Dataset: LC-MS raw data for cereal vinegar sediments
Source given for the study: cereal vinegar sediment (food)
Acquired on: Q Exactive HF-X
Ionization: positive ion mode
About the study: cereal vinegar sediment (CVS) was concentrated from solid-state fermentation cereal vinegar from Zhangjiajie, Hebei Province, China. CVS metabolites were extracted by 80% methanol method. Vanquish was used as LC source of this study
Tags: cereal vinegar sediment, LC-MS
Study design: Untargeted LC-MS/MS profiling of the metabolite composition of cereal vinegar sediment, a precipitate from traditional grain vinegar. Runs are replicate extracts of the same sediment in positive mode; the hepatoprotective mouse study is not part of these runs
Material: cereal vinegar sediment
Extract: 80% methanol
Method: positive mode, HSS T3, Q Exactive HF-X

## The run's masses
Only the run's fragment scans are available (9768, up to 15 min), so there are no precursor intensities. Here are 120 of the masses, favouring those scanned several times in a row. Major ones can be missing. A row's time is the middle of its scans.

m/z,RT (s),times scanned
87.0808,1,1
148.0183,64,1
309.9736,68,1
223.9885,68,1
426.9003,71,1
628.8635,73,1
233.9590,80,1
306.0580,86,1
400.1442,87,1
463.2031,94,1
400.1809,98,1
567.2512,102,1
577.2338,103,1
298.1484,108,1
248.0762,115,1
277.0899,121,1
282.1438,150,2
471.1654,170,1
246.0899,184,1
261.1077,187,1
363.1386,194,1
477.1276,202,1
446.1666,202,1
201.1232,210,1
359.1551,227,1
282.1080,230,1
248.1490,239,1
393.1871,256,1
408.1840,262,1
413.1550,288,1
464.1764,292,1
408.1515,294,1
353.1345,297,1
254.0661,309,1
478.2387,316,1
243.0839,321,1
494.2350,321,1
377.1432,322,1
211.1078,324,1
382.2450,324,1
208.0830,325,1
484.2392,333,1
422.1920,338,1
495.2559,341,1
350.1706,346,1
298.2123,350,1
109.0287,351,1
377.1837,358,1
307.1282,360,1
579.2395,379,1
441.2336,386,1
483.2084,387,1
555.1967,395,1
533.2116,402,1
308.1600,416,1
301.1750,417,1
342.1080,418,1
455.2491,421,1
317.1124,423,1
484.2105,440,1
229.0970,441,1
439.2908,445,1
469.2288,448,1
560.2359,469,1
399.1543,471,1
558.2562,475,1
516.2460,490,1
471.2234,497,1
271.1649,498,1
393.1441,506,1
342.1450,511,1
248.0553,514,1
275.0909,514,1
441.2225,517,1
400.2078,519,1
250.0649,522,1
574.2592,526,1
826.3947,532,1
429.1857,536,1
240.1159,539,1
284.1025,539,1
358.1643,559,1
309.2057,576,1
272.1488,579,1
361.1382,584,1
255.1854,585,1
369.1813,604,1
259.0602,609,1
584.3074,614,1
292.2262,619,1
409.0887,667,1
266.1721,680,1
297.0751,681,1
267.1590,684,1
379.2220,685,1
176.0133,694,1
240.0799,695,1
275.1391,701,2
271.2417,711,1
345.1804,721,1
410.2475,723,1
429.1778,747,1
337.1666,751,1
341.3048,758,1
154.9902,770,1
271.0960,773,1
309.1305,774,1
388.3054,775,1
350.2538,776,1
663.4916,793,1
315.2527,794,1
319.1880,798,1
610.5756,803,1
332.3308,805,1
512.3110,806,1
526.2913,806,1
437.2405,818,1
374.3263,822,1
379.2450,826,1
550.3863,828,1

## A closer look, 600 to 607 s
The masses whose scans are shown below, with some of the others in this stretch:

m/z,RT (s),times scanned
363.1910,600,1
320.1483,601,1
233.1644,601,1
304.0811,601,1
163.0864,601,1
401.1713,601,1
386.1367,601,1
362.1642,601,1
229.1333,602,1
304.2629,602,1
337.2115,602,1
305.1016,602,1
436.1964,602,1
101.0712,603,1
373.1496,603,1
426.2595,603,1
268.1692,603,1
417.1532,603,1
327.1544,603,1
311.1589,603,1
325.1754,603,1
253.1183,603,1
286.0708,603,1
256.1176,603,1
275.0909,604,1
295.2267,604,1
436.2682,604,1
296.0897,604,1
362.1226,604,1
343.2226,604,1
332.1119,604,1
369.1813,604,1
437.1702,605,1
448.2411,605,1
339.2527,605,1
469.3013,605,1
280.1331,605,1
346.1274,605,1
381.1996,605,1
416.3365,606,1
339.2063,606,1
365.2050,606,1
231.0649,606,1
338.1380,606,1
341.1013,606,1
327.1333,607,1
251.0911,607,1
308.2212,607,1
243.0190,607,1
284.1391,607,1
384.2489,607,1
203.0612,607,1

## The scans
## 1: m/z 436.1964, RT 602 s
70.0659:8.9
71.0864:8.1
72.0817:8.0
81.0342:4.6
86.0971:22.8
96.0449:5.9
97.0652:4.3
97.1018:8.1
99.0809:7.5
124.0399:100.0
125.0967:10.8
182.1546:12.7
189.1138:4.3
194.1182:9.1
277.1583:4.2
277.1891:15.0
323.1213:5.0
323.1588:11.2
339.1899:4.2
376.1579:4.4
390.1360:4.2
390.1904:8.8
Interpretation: Candidate ion formulas, none certain: C22H30NO8+ 0.88. Under C22H30NO8+: peaks explained: 194.1182 C11H16NO2+, 189.1138 C9H17O4+, 182.1546 C11H20NO+, 125.0967 C8H13O+, 124.0399 C6H6NO2+, 99.0809 C6H11O+, 97.1018 C7H13+, 97.0652 C6H9O+, 96.0449 C5H6NO+, 86.0971 C5H12N+, 81.0342 C5H5O+, 72.0817 C4H10N+, 71.0864 C5H11+, 70.0659 C4H8N+.

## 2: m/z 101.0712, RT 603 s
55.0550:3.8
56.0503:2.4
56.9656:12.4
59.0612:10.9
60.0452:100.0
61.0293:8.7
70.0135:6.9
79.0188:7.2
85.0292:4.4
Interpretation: Ion formula probably C4H9N2O+. Confidence 0.88.
Annotated peaks:
  59.0612 = C2H7N2+ (loss of C2H2O)
  60.0452 = C2H6NO+ (loss of C2H3N)

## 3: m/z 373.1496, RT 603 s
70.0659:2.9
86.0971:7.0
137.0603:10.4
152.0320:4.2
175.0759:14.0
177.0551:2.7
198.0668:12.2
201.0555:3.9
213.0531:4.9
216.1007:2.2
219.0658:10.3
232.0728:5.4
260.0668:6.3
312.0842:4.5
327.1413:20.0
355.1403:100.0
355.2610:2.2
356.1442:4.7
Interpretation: Mass differences fit H2O to 355.1403. By mass alone: 137.0603 C8H9O2+, 86.0971 C5H12N+.

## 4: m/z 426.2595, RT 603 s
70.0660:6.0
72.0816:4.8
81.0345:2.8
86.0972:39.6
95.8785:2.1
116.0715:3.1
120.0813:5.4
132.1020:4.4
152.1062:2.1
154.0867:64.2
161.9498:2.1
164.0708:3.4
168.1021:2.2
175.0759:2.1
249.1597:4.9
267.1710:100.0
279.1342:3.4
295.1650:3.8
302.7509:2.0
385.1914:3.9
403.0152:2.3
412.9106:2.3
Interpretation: Candidate ion formulas, none certain: C21H36N3O6+ 0.59. The first would be C21H35N3O6 as [M+H]+. Under C21H36N3O6+: peaks explained: 267.1710 C14H23N2O3+, 154.0867 C8H12NO2+, 132.1020 C6H14NO2+, 120.0813 C8H10N+, 86.0972 C5H12N+, 72.0816 C4H10N+, 70.0660 C4H8N+.

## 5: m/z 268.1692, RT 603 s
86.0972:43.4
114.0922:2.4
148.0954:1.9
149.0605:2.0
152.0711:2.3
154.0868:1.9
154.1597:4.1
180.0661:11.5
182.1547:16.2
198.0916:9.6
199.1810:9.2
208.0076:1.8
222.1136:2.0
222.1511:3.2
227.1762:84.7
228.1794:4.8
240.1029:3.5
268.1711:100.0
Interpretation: Ion formula probably C18H22NO+.

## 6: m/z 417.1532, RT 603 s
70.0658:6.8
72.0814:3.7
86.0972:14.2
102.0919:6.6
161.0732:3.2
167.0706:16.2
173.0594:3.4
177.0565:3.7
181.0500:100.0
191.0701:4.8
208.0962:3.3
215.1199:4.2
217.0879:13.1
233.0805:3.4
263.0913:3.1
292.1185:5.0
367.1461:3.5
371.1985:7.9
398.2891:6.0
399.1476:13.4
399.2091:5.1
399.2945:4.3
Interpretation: By mass alone: 102.0919 C5H12NO+, 86.0972 C5H12N+, 70.0658 C4H8N+.

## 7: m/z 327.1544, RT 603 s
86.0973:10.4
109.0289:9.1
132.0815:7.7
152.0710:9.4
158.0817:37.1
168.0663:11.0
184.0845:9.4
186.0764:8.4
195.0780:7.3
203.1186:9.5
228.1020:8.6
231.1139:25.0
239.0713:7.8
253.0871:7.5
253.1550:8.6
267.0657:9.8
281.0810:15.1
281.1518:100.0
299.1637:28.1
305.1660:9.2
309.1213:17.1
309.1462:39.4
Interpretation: Mass differences fit H2O to 309.1462. By mass alone: 168.0663 C8H10NO3+, 158.0817 C7H12NO3+, 152.0710 C8H10NO2+, 132.0815 C9H10N+, 109.0289 C6H5O2+, 86.0973 C5H12N+.

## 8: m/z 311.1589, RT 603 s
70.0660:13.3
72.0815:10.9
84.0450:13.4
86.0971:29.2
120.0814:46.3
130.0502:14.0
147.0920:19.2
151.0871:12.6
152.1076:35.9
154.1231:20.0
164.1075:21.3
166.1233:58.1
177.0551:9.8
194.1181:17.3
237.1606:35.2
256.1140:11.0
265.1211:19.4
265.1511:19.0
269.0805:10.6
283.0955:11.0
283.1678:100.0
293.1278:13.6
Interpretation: Mass differences fit C2H2O3 to 237.1606. By mass alone: 166.1233 C10H16NO+, 164.1075 C10H14NO+, 154.1231 C9H16NO+, 152.1076 C9H14NO+, 151.0871 C8H11N2O+, 147.0920 C9H11N2+, 130.0502 C5H8NO3+, 120.0814 C8H10N+, 86.0971 C5H12N+, 84.0450 C4H6NO+, 72.0815 C4H10N+. Possible markers: 120.0814 (phenylalanine immonium), 86.0971 (leucine or isoleucine immonium).

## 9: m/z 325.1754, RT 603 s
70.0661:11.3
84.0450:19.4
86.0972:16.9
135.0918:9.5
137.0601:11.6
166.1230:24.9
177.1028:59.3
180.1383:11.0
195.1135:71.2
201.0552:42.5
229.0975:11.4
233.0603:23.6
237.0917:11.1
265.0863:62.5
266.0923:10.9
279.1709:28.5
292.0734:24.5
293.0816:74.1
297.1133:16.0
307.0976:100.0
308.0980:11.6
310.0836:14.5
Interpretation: Ion formula probably C16H25N2O5+. This scan alone may not settle the call. Much of the strong signal is not assigned to this ion.

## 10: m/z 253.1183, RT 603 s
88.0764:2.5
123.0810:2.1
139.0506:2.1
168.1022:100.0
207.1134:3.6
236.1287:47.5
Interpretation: Ion C12H17N2O4+, likely [M+H]+ of C12H16N2O4; structure open. Confidence 0.85. Likely class: Carboxylic acids and derivatives.
Annotated peaks:
  168.1022 = C9H14NO2+ (loss of C3H3NO2)

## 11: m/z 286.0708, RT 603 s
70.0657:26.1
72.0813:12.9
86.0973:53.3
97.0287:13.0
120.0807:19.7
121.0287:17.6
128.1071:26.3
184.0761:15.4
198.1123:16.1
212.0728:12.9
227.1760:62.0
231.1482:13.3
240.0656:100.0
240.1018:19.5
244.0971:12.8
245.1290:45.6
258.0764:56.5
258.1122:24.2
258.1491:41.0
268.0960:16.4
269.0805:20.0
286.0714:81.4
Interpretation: Composition C15H12NO5+; not identified further.

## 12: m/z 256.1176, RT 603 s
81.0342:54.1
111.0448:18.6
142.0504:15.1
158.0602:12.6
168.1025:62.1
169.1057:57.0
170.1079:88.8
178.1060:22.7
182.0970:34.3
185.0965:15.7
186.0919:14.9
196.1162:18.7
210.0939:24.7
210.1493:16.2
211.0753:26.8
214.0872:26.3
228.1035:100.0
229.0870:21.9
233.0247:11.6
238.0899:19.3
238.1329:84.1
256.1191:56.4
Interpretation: Ion formula probably C12H18NO5+. This ion alone may not settle the call.

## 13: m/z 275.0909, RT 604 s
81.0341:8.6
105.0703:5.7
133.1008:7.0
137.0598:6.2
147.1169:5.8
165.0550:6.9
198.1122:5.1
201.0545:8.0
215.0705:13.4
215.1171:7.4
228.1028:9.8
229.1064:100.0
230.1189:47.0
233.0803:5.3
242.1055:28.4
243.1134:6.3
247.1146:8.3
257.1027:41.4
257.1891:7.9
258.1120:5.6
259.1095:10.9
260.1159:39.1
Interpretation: Composition C15H15O5+; not identified further. This scan alone may not settle the call.

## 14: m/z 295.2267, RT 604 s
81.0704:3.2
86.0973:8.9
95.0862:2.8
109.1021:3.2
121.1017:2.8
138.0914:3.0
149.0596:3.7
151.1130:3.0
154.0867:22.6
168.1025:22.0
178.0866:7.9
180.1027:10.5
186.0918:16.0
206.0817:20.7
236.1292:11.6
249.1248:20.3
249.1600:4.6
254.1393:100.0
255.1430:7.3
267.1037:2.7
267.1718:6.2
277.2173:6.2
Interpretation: Ion formula probably C18H31O3+. Much of the strong signal is not assigned to this ion.

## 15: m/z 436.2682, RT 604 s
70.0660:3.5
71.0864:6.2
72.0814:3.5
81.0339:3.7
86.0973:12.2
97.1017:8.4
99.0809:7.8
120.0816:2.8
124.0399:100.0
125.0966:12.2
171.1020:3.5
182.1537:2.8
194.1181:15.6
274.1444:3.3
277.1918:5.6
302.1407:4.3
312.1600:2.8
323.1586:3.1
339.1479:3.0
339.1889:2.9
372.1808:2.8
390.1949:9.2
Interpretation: By mass alone: 125.0966 C8H13O+, 124.0399 C6H6NO2+, 99.0809 C6H11O+, 97.1017 C7H13+, 86.0973 C5H12N+. Candidate ion formulas, none certain: C24H38NO6+ 0.28.

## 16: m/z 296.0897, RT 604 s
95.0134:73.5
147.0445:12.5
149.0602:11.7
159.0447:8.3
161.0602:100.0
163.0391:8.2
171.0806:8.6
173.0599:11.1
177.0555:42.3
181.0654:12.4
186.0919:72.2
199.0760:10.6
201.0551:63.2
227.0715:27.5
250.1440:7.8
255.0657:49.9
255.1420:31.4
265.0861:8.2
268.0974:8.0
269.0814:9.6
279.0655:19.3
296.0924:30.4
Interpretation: Ion formula probably C15H15NNaO4+. This ion alone may not settle the call. Confidence 0.56.
Annotated peaks:
  95.0134 = C5H3O2+
  147.0445 = C9H7O2+
  149.0602 = C9H9O2+
  159.0447 = C10H7O2+
  161.0602 = C10H9O2+
  163.0391 = C9H7O3+
  171.0806 = C12H11O+
  173.0599 = C11H9O2+
  177.0555 = C10H9O3+
  181.0654 = C13H9O+
  186.0919 = C12H12NO+
  199.0760 = C13H11O2+ (loss of C2H4NNaO2)
  201.0551 = C12H9O3+ (loss of C3H6NNaO)
  227.0715 = C14H11O3+ (loss of CH4NNaO)
  255.0657 = C15H11O4+
  296.0924 = precursor

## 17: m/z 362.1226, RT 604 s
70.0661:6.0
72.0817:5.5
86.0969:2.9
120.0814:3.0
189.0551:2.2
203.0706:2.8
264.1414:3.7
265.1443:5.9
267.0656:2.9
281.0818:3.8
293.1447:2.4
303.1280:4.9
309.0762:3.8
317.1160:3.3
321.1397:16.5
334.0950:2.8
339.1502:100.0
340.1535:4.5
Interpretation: Ion formula probably C18H20NO7+. This scan alone may not settle the call. Much of the strong signal is not assigned to this ion.

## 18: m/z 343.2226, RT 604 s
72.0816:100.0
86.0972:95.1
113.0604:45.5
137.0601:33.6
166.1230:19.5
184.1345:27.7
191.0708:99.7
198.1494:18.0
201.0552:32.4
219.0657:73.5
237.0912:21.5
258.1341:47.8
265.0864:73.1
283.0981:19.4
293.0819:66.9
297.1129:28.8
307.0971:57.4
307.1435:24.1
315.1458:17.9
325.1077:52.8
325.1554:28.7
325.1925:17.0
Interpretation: Ion formula probably C17H31N2O5+. Much of the strong signal is not assigned to this ion.

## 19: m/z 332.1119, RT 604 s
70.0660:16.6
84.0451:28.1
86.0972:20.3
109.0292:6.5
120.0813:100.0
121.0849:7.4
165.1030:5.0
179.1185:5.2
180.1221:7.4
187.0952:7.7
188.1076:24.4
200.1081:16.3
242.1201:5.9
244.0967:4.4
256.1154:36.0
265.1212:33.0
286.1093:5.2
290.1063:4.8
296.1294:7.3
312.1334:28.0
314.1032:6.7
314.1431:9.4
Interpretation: Ion C17H18NO6+, likely [M+H]+ of C17H17NO6; structure open. This scan alone may not settle the call. Confidence 0.75.
Annotated peaks:
  70.0660 = C4H8N+
  84.0451 = C4H6NO+
  86.0972 = C5H12N+
  109.0292 = C6H5O2+
  120.0813 = C8H10N+
  188.1076 = C12H14NO+
  200.1081 = C13H14NO+
  286.1093 = C16H16NO4+ (loss of CH2O2)
  314.1032 = C17H16NO5+ (loss of H2O)

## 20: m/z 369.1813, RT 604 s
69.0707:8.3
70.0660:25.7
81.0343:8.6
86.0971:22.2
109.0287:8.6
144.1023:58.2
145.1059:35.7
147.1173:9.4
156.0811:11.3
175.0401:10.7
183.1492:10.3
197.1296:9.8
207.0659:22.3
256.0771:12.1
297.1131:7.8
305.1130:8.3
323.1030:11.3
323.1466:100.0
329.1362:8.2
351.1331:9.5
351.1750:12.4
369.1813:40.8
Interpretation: By mass alone: 156.0811 C11H10N+, 147.1173 C11H15+, 144.1023 C7H14NO2+, 109.0287 C6H5O2+, 86.0971 C5H12N+, 81.0343 C5H5O+, 69.0707 C5H9+. Possible markers: 86.0971 (leucine or isoleucine immonium).

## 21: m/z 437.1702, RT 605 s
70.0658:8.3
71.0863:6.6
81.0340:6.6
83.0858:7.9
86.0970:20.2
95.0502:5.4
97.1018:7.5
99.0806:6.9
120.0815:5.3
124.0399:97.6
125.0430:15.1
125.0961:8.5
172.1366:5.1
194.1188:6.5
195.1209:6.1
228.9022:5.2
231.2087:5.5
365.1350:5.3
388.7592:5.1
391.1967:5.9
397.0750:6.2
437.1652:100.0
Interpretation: By mass alone: 125.0961 C8H13O+, 124.0399 C6H6NO2+, 120.0815 C8H10N+, 99.0806 C6H11O+, 97.1018 C7H13+, 86.0970 C5H12N+, 83.0858 C6H11+, 81.0340 C5H5O+, 71.0863 C5H11+, 70.0658 C4H8N+. Possible markers: 86.0970 (leucine or isoleucine immonium).

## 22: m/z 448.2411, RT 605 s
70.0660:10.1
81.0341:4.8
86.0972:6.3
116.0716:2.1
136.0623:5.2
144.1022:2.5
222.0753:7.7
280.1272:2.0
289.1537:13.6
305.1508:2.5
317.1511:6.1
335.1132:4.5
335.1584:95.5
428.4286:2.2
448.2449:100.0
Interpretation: By mass alone: 136.0623 C5H6N5+, 86.0972 C5H12N+, 81.0341 C5H5O+.

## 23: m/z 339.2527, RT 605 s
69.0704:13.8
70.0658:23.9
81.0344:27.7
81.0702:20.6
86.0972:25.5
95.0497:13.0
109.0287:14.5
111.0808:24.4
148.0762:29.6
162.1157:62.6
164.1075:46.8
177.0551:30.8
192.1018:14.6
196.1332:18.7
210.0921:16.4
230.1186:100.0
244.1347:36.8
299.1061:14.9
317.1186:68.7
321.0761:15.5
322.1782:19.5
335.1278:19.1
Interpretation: By mass alone: 111.0808 C7H11O+, 109.0287 C6H5O2+, 95.0497 C6H7O+, 86.0972 C5H12N+, 81.0702 C6H9+, 70.0658 C4H8N+, 69.0704 C5H9+. Possible markers: 86.0972 (leucine or isoleucine immonium), 70.0658 (proline immonium).

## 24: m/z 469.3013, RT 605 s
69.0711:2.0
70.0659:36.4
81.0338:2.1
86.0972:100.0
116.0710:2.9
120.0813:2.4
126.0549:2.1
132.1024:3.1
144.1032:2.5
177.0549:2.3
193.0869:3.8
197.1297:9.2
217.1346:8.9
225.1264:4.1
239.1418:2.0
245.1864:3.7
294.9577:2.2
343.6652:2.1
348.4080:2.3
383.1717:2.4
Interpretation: By mass alone: 86.0972 C5H12N+, 70.0659 C4H8N+. Possible markers: 86.0972 (leucine or isoleucine immonium), 70.0659 (proline immonium). Candidate ion formulas, none certain: C23H41N4O6+ 0.18.

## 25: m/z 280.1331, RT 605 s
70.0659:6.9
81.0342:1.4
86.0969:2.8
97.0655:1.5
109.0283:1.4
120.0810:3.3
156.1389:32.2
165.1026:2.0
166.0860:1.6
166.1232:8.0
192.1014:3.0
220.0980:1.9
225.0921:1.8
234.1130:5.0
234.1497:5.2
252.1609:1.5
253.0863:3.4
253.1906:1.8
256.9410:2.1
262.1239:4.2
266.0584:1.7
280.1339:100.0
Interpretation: Mass differences fit H2O to 262.1239. By mass alone: 166.1232 C10H16NO+, 156.1389 C9H18NO+, 120.0810 C8H10N+, 86.0969 C5H12N+, 70.0659 C4H8N+. Possible markers: 70.0659 (proline immonium).

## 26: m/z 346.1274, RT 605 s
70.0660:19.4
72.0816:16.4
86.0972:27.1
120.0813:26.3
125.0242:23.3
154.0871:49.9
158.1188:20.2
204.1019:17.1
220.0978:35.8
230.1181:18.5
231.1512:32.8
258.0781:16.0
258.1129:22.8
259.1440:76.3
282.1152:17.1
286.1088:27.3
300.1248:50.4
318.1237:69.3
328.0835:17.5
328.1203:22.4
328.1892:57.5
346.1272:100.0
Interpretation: Ion formula probably C18H20NO6+. This ion alone may not settle the call. Confidence 0.60.
Annotated peaks:
  70.0660 = C4H8N+
  72.0816 = C4H10N+
  86.0972 = C5H12N+
  120.0813 = C8H10N+
  125.0242 = C6H5O3+
  154.0871 = C8H12NO2+
  204.1019 = C12H14NO2+
  220.0978 = C12H14NO3+
  230.1181 = C14H16NO2+
  258.0781 = C14H12NO4+ (loss of C4H8O2)
  258.1129 = C15H16NO3+ (loss of C3H4O3)
  286.1088 = C16H16NO4+ (loss of C2H4O2)
  300.1248 = C17H18NO4+ (loss of CH2O2)
  328.1203 = C18H18NO5+ (loss of H2O)
  346.1272 = precursor

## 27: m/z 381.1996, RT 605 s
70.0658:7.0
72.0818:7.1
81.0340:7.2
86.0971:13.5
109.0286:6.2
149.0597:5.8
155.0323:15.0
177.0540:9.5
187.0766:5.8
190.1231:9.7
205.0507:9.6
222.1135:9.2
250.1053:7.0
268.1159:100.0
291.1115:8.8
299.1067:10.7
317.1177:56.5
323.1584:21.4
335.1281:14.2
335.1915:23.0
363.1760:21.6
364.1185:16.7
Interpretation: By mass alone: 109.0286 C6H5O2+, 86.0971 C5H12N+, 81.0340 C5H5O+, 70.0658 C4H8N+.

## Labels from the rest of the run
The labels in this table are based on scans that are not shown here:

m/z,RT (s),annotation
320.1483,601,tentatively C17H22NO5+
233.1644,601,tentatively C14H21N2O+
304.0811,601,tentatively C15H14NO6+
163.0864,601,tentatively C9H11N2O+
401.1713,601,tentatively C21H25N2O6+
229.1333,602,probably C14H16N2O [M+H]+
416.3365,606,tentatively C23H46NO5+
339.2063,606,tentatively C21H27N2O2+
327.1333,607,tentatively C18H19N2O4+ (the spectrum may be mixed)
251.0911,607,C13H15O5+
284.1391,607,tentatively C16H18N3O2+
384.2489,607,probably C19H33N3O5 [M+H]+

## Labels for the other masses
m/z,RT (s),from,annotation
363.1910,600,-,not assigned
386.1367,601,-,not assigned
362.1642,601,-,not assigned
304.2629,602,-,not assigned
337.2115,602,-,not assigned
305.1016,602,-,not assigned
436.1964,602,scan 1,not assigned
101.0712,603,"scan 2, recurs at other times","tentatively C4H9N2O+ (perhaps background, or a peak's tail)"
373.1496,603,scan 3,not assigned
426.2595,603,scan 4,not assigned
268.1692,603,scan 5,tentatively C18H22NO+
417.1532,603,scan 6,not assigned
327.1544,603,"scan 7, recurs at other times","not assigned (perhaps background, or a peak's tail)"
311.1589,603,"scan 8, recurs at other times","not assigned (perhaps background, or a peak's tail)"
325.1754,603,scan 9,tentatively C16H25N2O5+ (the spectrum may be mixed)
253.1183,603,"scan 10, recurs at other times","probably C12H16N2O4 [M+H]+ (perhaps background, or a peak's tail)"
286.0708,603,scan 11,probably C15H12NO5+
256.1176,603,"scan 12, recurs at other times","tentatively C12H18NO5+ (perhaps background, or a peak's tail)"
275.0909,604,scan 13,probably C15H15O5+
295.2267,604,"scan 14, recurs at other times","tentatively C18H31O3+ (the spectrum may be mixed) (perhaps background, or a peak's tail)"
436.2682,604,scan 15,not assigned
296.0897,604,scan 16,tentatively C15H15NNaO4+
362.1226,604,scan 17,tentatively C18H20NO7+ (the spectrum may be mixed)
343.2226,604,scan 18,tentatively C17H31N2O5+ (the spectrum may be mixed)
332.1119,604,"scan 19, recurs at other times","probably C17H17NO6 [M+H]+ (perhaps background, or a peak's tail)"
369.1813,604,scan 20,not assigned
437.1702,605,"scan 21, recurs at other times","not assigned (perhaps background, or a peak's tail)"
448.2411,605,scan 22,not assigned
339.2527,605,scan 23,not assigned
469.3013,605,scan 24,not assigned
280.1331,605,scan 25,not assigned
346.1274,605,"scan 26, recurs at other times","tentatively C18H20NO6+ (perhaps background, or a peak's tail)"
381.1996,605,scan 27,not assigned
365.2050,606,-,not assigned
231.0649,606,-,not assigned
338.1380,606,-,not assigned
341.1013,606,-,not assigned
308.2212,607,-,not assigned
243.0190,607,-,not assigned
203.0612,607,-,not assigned